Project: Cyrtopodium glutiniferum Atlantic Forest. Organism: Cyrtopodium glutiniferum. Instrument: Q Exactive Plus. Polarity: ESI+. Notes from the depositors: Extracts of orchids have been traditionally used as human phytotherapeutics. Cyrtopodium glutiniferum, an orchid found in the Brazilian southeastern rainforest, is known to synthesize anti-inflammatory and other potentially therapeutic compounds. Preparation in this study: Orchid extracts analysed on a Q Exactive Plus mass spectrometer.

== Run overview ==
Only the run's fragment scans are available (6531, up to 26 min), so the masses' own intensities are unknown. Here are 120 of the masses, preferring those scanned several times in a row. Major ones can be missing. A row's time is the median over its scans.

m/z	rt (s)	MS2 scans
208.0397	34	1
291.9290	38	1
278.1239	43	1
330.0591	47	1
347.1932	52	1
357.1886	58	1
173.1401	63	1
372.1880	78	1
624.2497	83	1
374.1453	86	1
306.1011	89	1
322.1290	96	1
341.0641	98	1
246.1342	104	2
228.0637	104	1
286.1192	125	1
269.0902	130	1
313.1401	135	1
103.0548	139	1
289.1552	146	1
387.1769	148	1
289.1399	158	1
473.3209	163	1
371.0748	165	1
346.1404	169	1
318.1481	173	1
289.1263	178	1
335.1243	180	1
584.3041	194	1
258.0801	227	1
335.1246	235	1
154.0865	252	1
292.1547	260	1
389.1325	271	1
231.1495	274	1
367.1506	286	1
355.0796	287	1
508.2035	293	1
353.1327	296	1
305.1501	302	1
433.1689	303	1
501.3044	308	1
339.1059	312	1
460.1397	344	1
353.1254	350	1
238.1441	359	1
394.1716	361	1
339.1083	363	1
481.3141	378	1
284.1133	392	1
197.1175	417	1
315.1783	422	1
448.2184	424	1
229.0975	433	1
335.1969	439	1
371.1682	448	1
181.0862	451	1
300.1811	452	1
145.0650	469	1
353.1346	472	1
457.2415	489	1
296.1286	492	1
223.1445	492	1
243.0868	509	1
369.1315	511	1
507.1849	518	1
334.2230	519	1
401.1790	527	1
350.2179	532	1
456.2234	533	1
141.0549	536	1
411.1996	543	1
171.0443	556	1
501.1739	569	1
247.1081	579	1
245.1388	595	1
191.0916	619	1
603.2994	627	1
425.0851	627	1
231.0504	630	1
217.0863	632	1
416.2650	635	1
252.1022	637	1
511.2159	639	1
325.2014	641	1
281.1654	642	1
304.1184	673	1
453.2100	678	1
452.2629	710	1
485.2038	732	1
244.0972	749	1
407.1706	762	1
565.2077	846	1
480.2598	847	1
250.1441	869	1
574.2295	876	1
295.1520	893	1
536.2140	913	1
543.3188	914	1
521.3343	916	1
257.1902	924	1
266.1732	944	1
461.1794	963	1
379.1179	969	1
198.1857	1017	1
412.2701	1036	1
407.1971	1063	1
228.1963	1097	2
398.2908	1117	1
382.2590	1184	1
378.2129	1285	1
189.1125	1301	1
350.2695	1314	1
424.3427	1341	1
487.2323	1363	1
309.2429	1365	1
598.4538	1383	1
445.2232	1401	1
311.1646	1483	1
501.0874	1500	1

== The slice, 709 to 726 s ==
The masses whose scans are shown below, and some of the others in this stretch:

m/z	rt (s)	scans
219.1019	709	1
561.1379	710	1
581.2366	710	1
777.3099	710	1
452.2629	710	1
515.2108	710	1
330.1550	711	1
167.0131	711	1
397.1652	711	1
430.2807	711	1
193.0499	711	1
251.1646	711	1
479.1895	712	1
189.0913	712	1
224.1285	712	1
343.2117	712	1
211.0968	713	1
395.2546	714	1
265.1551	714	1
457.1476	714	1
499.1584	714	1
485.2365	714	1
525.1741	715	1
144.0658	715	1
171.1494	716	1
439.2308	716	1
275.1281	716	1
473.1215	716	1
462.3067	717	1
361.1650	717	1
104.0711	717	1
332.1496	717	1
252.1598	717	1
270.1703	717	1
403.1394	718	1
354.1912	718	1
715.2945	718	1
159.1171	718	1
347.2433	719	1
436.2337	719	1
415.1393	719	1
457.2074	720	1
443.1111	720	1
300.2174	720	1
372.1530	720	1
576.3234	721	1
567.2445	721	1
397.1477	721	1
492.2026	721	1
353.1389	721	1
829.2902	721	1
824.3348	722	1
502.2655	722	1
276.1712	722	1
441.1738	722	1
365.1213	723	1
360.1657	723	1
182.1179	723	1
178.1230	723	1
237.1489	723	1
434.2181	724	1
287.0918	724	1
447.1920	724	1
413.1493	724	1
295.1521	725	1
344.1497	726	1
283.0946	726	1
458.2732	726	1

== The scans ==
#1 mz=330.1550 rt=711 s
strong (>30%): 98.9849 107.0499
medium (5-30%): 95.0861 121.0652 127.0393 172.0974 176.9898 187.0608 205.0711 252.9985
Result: Composition C15H24NO7+; not identified further. This scan alone may not settle the call. Some main peaks are unassigned, so the spectrum may be mixed.

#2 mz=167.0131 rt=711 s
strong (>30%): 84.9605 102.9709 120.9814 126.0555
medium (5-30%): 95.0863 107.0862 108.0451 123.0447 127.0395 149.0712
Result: Unassigned.

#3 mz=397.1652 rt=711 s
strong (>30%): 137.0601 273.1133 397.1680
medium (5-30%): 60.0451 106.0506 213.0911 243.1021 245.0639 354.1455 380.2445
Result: Small ions: 106.0506 C3H8NO3+, 60.0451 C2H6NO+.

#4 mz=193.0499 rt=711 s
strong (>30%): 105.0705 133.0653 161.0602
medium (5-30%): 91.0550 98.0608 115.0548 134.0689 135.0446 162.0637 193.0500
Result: Composition C10H9O4+; not identified further. Confidence 0.94.
Peak formulas, by exact mass: 91.0550 = C7H7+; 105.0705 = C8H9+ (C2O4 lost); 115.0548 = C9H7+ (CH2O4 lost); 135.0446 = C8H7O2+ (C2H2O2 lost); 193.0500 = C10H9O4+ precursor

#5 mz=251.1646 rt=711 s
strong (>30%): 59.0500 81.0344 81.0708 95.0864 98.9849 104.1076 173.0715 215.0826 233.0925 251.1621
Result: Ion C15H23O3+, likely [M+H]+ of C15H22O3; structure open. Confidence 0.96.
Peak formulas, by exact mass: 59.0500 = C3H7O+; 81.0344 = C5H5O+; 81.0708 = C6H9+; 95.0864 = C7H11+

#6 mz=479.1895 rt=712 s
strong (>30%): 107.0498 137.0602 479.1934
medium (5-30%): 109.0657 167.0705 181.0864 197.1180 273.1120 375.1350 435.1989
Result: Best ion formula, uncertain: C22H32NaO10+. Another ion of the same compound would help confirm this. Confidence 0.73.
Peak formulas, by exact mass: 107.0498 = C7H7O+; 109.0657 = C7H9O+; 137.0602 = C8H9O2+; 167.0705 = C9H11O3+; 181.0864 = C10H13O3+; 197.1180 = C11H17O3+; 273.1120 = C14H18NaO4+; 479.1934 = C22H32NaO10+ precursor

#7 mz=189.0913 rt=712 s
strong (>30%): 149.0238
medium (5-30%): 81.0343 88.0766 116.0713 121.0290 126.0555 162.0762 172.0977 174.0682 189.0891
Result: Best ion formula, uncertain: C12H13O2+. Some main peaks are unassigned, so the spectrum may be mixed.

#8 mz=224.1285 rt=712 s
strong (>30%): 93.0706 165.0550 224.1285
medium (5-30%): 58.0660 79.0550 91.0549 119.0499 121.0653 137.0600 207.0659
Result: Composition C12H18NO3+; not identified further. Confidence 0.93.
Peak formulas, by exact mass: 58.0660 = C3H8N+; 79.0550 = C6H7+; 91.0549 = C7H7+; 93.0706 = C7H9+; 119.0499 = C8H7O+; 121.0653 = C8H9O+; 137.0600 = C8H9O2+ (C4H9NO lost); 165.0550 = C9H9O3+ (C3H9N lost); 224.1285 = C12H18NO3+ precursor

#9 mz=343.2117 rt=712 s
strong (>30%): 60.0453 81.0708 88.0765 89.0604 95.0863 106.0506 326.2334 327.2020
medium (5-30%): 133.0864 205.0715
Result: Best ion formula, uncertain: C18H31O6+. This scan alone may not settle the call.

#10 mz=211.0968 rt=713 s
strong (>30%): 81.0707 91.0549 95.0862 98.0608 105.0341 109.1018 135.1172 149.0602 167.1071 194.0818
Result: Composition C11H15O4+; not identified further. Confidence 1.00.
Peak formulas, by exact mass: 81.0707 = C6H9+; 91.0549 = C7H7+; 95.0862 = C7H11+; 105.0341 = C7H5O+; 109.1018 = C8H13+; 149.0602 = C9H9O2+ (C2H6O2 lost); 167.1071 = C10H15O2+ (CO2 lost)

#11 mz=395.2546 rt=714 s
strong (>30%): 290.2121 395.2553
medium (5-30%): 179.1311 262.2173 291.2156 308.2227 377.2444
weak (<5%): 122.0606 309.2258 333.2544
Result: Ion C21H35N2O5+, likely [M+H]+ of C21H34N2O5; structure open. Confidence 0.73. Class: Carboxylic acids and derivatives.
Peak formulas, by exact mass: 262.2173 = C17H28NO+; 290.2121 = C18H28NO2+; 308.2227 = C18H30NO3+ (C3H5NO2 lost); 333.2544 = C20H33N2O2+ (CH2O3 lost); 377.2444 = C21H33N2O4+ (H2O lost); 395.2553 = C21H35N2O5+ precursor

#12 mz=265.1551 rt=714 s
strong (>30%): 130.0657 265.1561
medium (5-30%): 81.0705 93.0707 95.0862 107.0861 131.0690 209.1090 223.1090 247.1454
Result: Composition C14H21N2O3+; not identified further. Confidence 0.98.
Peak formulas, by exact mass: 81.0705 = C6H9+; 93.0707 = C7H9+; 95.0862 = C7H11+; 107.0861 = C8H11+; 130.0657 = C9H8N+; 223.1090 = C11H15N2O3+ (C3H6 lost); 247.1454 = C14H19N2O2+ (H2O lost); 265.1561 = C14H21N2O3+ precursor

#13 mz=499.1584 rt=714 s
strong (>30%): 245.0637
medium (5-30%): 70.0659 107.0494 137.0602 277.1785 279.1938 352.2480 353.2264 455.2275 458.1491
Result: Small ions: 107.0494 C7H7O+, 70.0659 C4H8N+.

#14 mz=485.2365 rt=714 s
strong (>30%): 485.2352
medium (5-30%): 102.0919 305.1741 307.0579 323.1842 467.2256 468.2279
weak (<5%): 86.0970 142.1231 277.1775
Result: Losses from the precursor: C6H10O5 to 323.1842, C6H12O6 to 305.1741. Small ions: 142.1231 C8H16NO+, 102.0919 C5H12NO+, 86.0970 C5H12N+.

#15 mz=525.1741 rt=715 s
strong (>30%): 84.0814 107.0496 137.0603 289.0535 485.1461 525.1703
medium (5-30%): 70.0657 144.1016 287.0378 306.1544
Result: Small ions: 107.0496 C7H7O+, 84.0814 C5H10N+, 70.0657 C4H8N+. Often a marker: 84.0814 (lysine or pipecolate immonium), 70.0657 (proline immonium); isomers are possible.

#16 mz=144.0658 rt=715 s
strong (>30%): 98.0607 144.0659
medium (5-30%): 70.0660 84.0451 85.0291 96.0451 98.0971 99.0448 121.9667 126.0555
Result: Composition C6H10NO3+; not identified further. Confidence 1.00.
Peak formulas, by exact mass: 70.0660 = C4H8N+ (C2H2O3 lost); 84.0451 = C4H6NO+ (C2H4O2 lost); 85.0291 = C4H5O2+ (C2H5NO lost); 96.0451 = C5H6NO+ (CH4O2 lost); 98.0607 = C5H8NO+ (CH2O2 lost); 99.0448 = C5H7O2+ (CH3NO lost); 126.0555 = C6H8NO2+ (H2O lost); 144.0659 = C6H10NO3+ precursor

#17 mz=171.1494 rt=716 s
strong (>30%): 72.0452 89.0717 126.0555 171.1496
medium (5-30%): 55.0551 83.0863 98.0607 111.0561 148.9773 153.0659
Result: Ion C9H19N2O+, likely [M+H]+ of C9H18N2O; structure open. Confidence 0.95.
Chance of each structure for C9H18N2O [M+H]+: 3-Cyclohexyl-1,1-dimethylurea, CN(C)C(=O)NC1CCCCC1, p=20%; none of these, p=80%
Peak formulas, by exact mass: 55.0551 = C4H7+; 72.0452 = C3H6NO+ (C6H13N lost); 83.0863 = C6H11+ (C3H8N2O lost); 89.0717 = C3H9N2O+ (C6H10 lost); 98.0607 = C5H8NO+ (C4H11N lost); 171.1496 = C9H19N2O+ precursor

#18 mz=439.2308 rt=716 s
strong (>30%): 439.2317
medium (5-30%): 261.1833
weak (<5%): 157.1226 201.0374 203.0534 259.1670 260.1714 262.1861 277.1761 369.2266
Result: Ion C21H36NaO8+, likely [M+Na]+ of C21H36O8; structure open. Confidence 0.98.
Peak formulas, by exact mass: 201.0374 = C6H10NaO6+; 203.0534 = C6H12NaO6+; 261.1833 = C15H26NaO2+; 369.2266 = C18H34NaO6+ (C3H2O2 lost); 439.2317 = C21H36NaO8+ precursor

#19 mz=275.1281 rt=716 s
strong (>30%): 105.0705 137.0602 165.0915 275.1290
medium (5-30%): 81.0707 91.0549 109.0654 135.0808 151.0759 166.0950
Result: Ion C16H19O4+, likely [M+H]+ of C16H18O4; structure open. Confidence 0.99. Class: Stilbenes.
Peak formulas, by exact mass: 81.0707 = C6H9+; 91.0549 = C7H7+; 105.0705 = C8H9+; 109.0654 = C7H9O+; 135.0808 = C9H11O+; 137.0602 = C8H9O2+; 151.0759 = C9H11O2+; 165.0915 = C10H13O2+; 275.1290 = C16H19O4+ precursor

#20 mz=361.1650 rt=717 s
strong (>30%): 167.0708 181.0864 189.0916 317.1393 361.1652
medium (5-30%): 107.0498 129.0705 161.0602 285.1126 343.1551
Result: Composition C20H25O6+; not identified further. Confidence 1.00.
Peak formulas, by exact mass: 107.0498 = C7H7O+; 129.0705 = C10H9+; 161.0602 = C10H9O2+; 167.0708 = C9H11O3+; 181.0864 = C10H13O3+; 189.0916 = C12H13O2+; 285.1126 = C17H17O4+ (C3H8O2 lost); 317.1393 = C18H21O5+ (C2H4O lost); 343.1551 = C20H23O5+ (H2O lost); 361.1652 = C20H25O6+ precursor

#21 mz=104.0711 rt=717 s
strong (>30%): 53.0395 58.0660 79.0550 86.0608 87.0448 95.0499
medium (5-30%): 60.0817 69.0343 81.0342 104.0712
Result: Ion C4H10NO2+, likely [M+H]+ of C4H9NO2; structure open. Confidence 0.99.
Chance of each structure for C4H9NO2 [M+H]+: gamma-Aminobutyric acid, NCCCC(=O)O, p=16%; none of these, p=84%
Peak formulas, by exact mass: 58.0660 = C3H8N+ (CH2O2 lost); 60.0817 = C3H10N+ (CO2 lost); 69.0343 = C4H5O+ (H2O + NH3 lost); 86.0608 = C4H8NO+ (H2O lost); 87.0448 = C4H7O2+ (NH3 lost); 104.0712 = C4H10NO2+ precursor

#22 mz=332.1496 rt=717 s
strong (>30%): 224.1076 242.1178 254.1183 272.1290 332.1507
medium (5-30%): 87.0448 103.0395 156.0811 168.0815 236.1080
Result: Ion C18H22NO5+, likely [M+H]+ of C18H21NO5; structure open. Confidence 0.91.
Peak formulas, by exact mass: 87.0448 = C4H7O2+; 103.0395 = C4H7O3+; 156.0811 = C11H10N+; 168.0815 = C12H10N+; 224.1076 = C15H14NO+; 236.1080 = C16H14NO+; 242.1178 = C15H16NO2+ (C3H6O3 lost); 254.1183 = C16H16NO2+ (C2H6O3 lost); 272.1290 = C16H18NO3+ (C2H4O2 lost); 332.1507 = C18H22NO5+ precursor

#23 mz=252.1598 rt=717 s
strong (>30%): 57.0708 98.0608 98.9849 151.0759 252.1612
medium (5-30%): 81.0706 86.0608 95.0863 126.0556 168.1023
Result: Composition C14H22NO3+; not identified further. Confidence 0.94.
Peak formulas, by exact mass: 57.0708 = C4H9+; 81.0706 = C6H9+; 86.0608 = C4H8NO+; 95.0863 = C7H11+; 98.0608 = C5H8NO+; 126.0556 = C6H8NO2+; 151.0759 = C9H11O2+; 168.1023 = C9H14NO2+ (C5H8O lost); 252.1612 = C14H22NO3+ precursor

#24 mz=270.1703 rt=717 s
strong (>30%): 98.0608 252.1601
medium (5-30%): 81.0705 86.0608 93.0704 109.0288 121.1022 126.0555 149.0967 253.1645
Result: Composition C14H24NO4+; not identified further. Confidence 0.99.
Peak formulas, by exact mass: 81.0705 = C6H9+; 86.0608 = C4H8NO+; 93.0704 = C7H9+; 98.0608 = C5H8NO+; 109.0288 = C6H5O2+; 121.1022 = C9H13+; 126.0555 = C6H8NO2+; 149.0967 = C10H13O+; 252.1601 = C14H22NO3+ (H2O lost)

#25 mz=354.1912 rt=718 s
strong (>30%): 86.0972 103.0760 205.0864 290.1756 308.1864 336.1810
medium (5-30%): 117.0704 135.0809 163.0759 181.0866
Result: Ion C18H28NO6+, likely [M+H]+ of C18H27NO6; structure open. Confidence 0.91. Class: Carboxylic acids and derivatives.
Chance of each structure for C18H27NO6 [M+H]+: CCC(C)C(NC(=O)CC1CCC(=O)C1CC=CCC(=O)O)C(=O)O, p=47%; none of these, p=53%
Peak formulas, by exact mass: 86.0972 = C5H12N+; 103.0760 = C5H11O2+; 117.0704 = C9H9+; 135.0809 = C9H11O+; 163.0759 = C10H11O2+; 181.0866 = C10H13O3+; 205.0864 = C12H13O3+; 290.1756 = C17H24NO3+ (CH2O2 + H2O lost); 308.1864 = C17H26NO4+ (CH2O2 lost)

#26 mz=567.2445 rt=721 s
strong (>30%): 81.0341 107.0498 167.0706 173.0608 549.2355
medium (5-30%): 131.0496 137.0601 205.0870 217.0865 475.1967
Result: Ion C28H39O12+, likely [M+H]+ of C28H38O12; structure open. Confidence 0.96. Class: Furanoid lignans.
Chance of each structure for C28H38O12 [M+H]+: COc1cc(C2OCC3C(c4cc(OC)c(OC(CO)CO)c(OC)c4)OCC23)cc(OC)c1OC(CO)CO (in silico), p=12%; none of these, p=88%
Peak formulas, by exact mass: 81.0341 = C5H5O+; 107.0498 = C7H7O+; 131.0496 = C9H7O+; 137.0601 = C8H9O2+; 167.0706 = C9H11O3+; 173.0608 = C11H9O2+; 205.0870 = C12H13O3+; 217.0865 = C13H13O3+; 549.2355 = C28H37O11+ (H2O lost)

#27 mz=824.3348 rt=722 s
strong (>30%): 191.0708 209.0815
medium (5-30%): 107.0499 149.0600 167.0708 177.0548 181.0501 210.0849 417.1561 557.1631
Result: Ion C39H54NO18+, likely [M+NH4]+ of C39H50O18; structure open. Confidence 0.96. Class: Lignan glycosides.
Peak formulas, by exact mass: 107.0499 = C7H7O+; 149.0600 = C9H9O2+; 167.0708 = C9H11O3+; 177.0548 = C10H9O3+; 181.0501 = C9H9O4+; 191.0708 = C11H11O3+; 209.0815 = C11H13O4+; 417.1561 = C22H25O8+

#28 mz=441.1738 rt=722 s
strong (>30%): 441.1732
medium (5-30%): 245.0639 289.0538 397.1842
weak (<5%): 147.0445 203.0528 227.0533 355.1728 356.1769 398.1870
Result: Ion C19H30NaO10+, likely [M+Na]+ of C19H30O10; structure open. Confidence 0.96.
Chance of each structure for C19H30O10 [M+Na]+: CC(C)C1=CC(OC2OC(COC(=O)CC(=O)O)C(O)C(O)C2O)C(C)(O)CC1, p=17%; C=CC(C)(O)CCC=C(C)COC1OC(COC(=O)CC(=O)O)C(O)C(O)C1O (in silico), p=5%; none of these, p=78%
Peak formulas, by exact mass: 147.0445 = C9H7O2+; 203.0528 = C6H12NaO6+; 227.0533 = C8H12NaO6+; 245.0639 = C8H14NaO7+; 289.0538 = C9H14NaO9+; 397.1842 = C18H30NaO8+ (CO2 lost); 441.1732 = C19H30NaO10+ precursor

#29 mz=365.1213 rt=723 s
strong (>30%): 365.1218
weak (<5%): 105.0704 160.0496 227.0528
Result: Ion C16H22NaO8+, likely [M+Na]+ of C16H22O8; structure open. Confidence 0.78.
Peak formulas, by exact mass: 105.0704 = C8H9+; 160.0496 = C8H9NaO2+•; 227.0528 = C8H12NaO6+; 365.1218 = C16H22NaO8+ precursor

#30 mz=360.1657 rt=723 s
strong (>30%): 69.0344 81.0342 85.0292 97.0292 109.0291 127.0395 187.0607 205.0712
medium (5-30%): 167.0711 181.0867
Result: Appears at about the same time as scan 29, and together they fit one molecule, C16H22O8, as [M+Na]+ there and [M+NH4]+ here. The ion is then C16H26NO8+.
Peak formulas, by exact mass: 69.0344 = C4H5O+; 81.0342 = C5H5O+; 85.0292 = C4H5O2+; 97.0292 = C5H5O2+; 109.0291 = C6H5O2+; 127.0395 = C6H7O3+; 167.0711 = C9H11O3+; 181.0867 = C10H13O3+; 187.0607 = C8H11O5+; 205.0712 = C8H13O6+

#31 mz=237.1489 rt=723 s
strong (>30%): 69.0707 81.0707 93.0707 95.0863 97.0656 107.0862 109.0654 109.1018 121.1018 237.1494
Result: Composition C14H21O3+; not identified further. Confidence 1.00.
Peak formulas, by exact mass: 69.0707 = C5H9+; 81.0707 = C6H9+; 93.0707 = C7H9+; 95.0863 = C7H11+; 97.0656 = C6H9O+; 107.0862 = C8H11+; 109.0654 = C7H9O+; 109.1018 = C8H13+; 121.1018 = C9H13+; 237.1494 = C14H21O3+ precursor

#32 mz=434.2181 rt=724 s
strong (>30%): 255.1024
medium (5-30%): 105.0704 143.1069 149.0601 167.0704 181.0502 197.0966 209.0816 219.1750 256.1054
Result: Ion C23H32NO7+, likely [M+NH4]+ of C23H28O7; structure open. Confidence 0.82.
Peak formulas, by exact mass: 105.0704 = C8H9+; 143.1069 = C8H15O2+; 149.0601 = C9H9O2+; 167.0704 = C9H11O3+; 181.0502 = C9H9O4+; 197.0966 = C14H13O+; 209.0816 = C11H13O4+; 219.1750 = C15H23O+; 255.1024 = C16H15O3+

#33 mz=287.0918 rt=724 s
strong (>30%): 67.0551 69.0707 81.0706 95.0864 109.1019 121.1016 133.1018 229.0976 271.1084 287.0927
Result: Best ion formula, uncertain: C16H15O5+.

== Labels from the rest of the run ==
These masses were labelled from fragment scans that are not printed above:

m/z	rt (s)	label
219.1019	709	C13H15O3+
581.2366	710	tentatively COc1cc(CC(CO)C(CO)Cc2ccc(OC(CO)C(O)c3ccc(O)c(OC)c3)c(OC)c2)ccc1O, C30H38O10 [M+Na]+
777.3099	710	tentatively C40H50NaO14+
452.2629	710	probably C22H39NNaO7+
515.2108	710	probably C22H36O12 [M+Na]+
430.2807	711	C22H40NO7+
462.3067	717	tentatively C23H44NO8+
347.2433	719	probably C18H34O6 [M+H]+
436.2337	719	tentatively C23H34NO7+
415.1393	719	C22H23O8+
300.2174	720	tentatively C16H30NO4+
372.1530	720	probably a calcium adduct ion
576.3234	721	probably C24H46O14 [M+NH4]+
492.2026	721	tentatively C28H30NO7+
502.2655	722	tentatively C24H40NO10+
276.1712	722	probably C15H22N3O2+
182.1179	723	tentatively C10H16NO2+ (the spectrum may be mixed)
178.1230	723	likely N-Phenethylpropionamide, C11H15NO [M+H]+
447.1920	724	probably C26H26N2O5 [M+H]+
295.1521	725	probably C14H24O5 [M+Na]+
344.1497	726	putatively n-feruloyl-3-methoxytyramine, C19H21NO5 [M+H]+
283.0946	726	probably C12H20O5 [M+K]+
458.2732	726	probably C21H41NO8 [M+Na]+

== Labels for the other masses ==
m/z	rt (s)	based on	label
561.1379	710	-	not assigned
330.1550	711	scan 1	probably C15H24NO7+ (the spectrum may be mixed)
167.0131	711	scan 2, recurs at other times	not assigned (perhaps background, or a peak's tail)
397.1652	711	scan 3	not assigned
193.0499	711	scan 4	C10H9O4+
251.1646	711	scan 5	probably C15H22O3 [M+H]+
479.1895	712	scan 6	tentatively C22H32NaO10+
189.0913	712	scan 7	tentatively C12H13O2+ (the spectrum may be mixed)
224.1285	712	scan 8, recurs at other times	C12H18NO3+ (perhaps background, or a peak's tail)
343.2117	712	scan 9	tentatively C18H31O6+
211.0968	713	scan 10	C11H15O4+
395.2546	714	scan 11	probably C21H34N2O5 [M+H]+
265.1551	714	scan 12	C14H21N2O3+
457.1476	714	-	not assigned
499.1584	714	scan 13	not assigned
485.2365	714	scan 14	not assigned
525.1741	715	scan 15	not assigned
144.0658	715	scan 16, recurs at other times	C6H10NO3+ (perhaps background, or a peak's tail)
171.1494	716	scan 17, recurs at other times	probably C9H18N2O [M+H]+ (perhaps background, or a peak's tail)
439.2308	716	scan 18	probably C21H36O8 [M+Na]+
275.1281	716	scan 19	probably C16H18O4 [M+H]+
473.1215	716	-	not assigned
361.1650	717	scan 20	C20H25O6+
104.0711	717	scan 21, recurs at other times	probably C4H9NO2 [M+H]+ (perhaps background, or a peak's tail)
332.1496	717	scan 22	probably C18H21NO5 [M+H]+
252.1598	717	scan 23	C14H22NO3+
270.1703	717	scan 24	C14H24NO4+
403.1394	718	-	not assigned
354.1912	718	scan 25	probably C18H27NO6 [M+H]+
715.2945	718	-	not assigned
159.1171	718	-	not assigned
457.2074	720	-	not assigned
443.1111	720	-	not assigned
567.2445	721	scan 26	probably C28H38O12 [M+H]+
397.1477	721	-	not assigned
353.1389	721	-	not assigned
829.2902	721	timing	probably [M+Na]+ of the molecule that gives 824.3348 (C39H50O18)
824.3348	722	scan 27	probably C39H50O18 [M+NH4]+
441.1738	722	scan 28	probably C19H30O10 [M+Na]+
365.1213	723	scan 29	probably C16H22O8 [M+Na]+
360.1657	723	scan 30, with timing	probably [M+NH4]+ of the molecule that gives 365.1213 (C16H22O8)
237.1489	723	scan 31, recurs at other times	C14H21O3+ (perhaps background, or a peak's tail)
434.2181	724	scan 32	probably C23H28O7 [M+NH4]+
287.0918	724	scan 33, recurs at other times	tentatively C16H15O5+ (perhaps background, or a peak's tail)
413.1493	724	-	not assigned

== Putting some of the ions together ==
- At 722 s, 2 masses probably come from one molecule, C39H50O18: 824.3348 [M+NH4]+ and 829.2902 [M+Na]+.
- At 723 s, 2 masses probably come from one molecule, C16H22O8: 365.1213 [M+Na]+ and 360.1657 [M+NH4]+.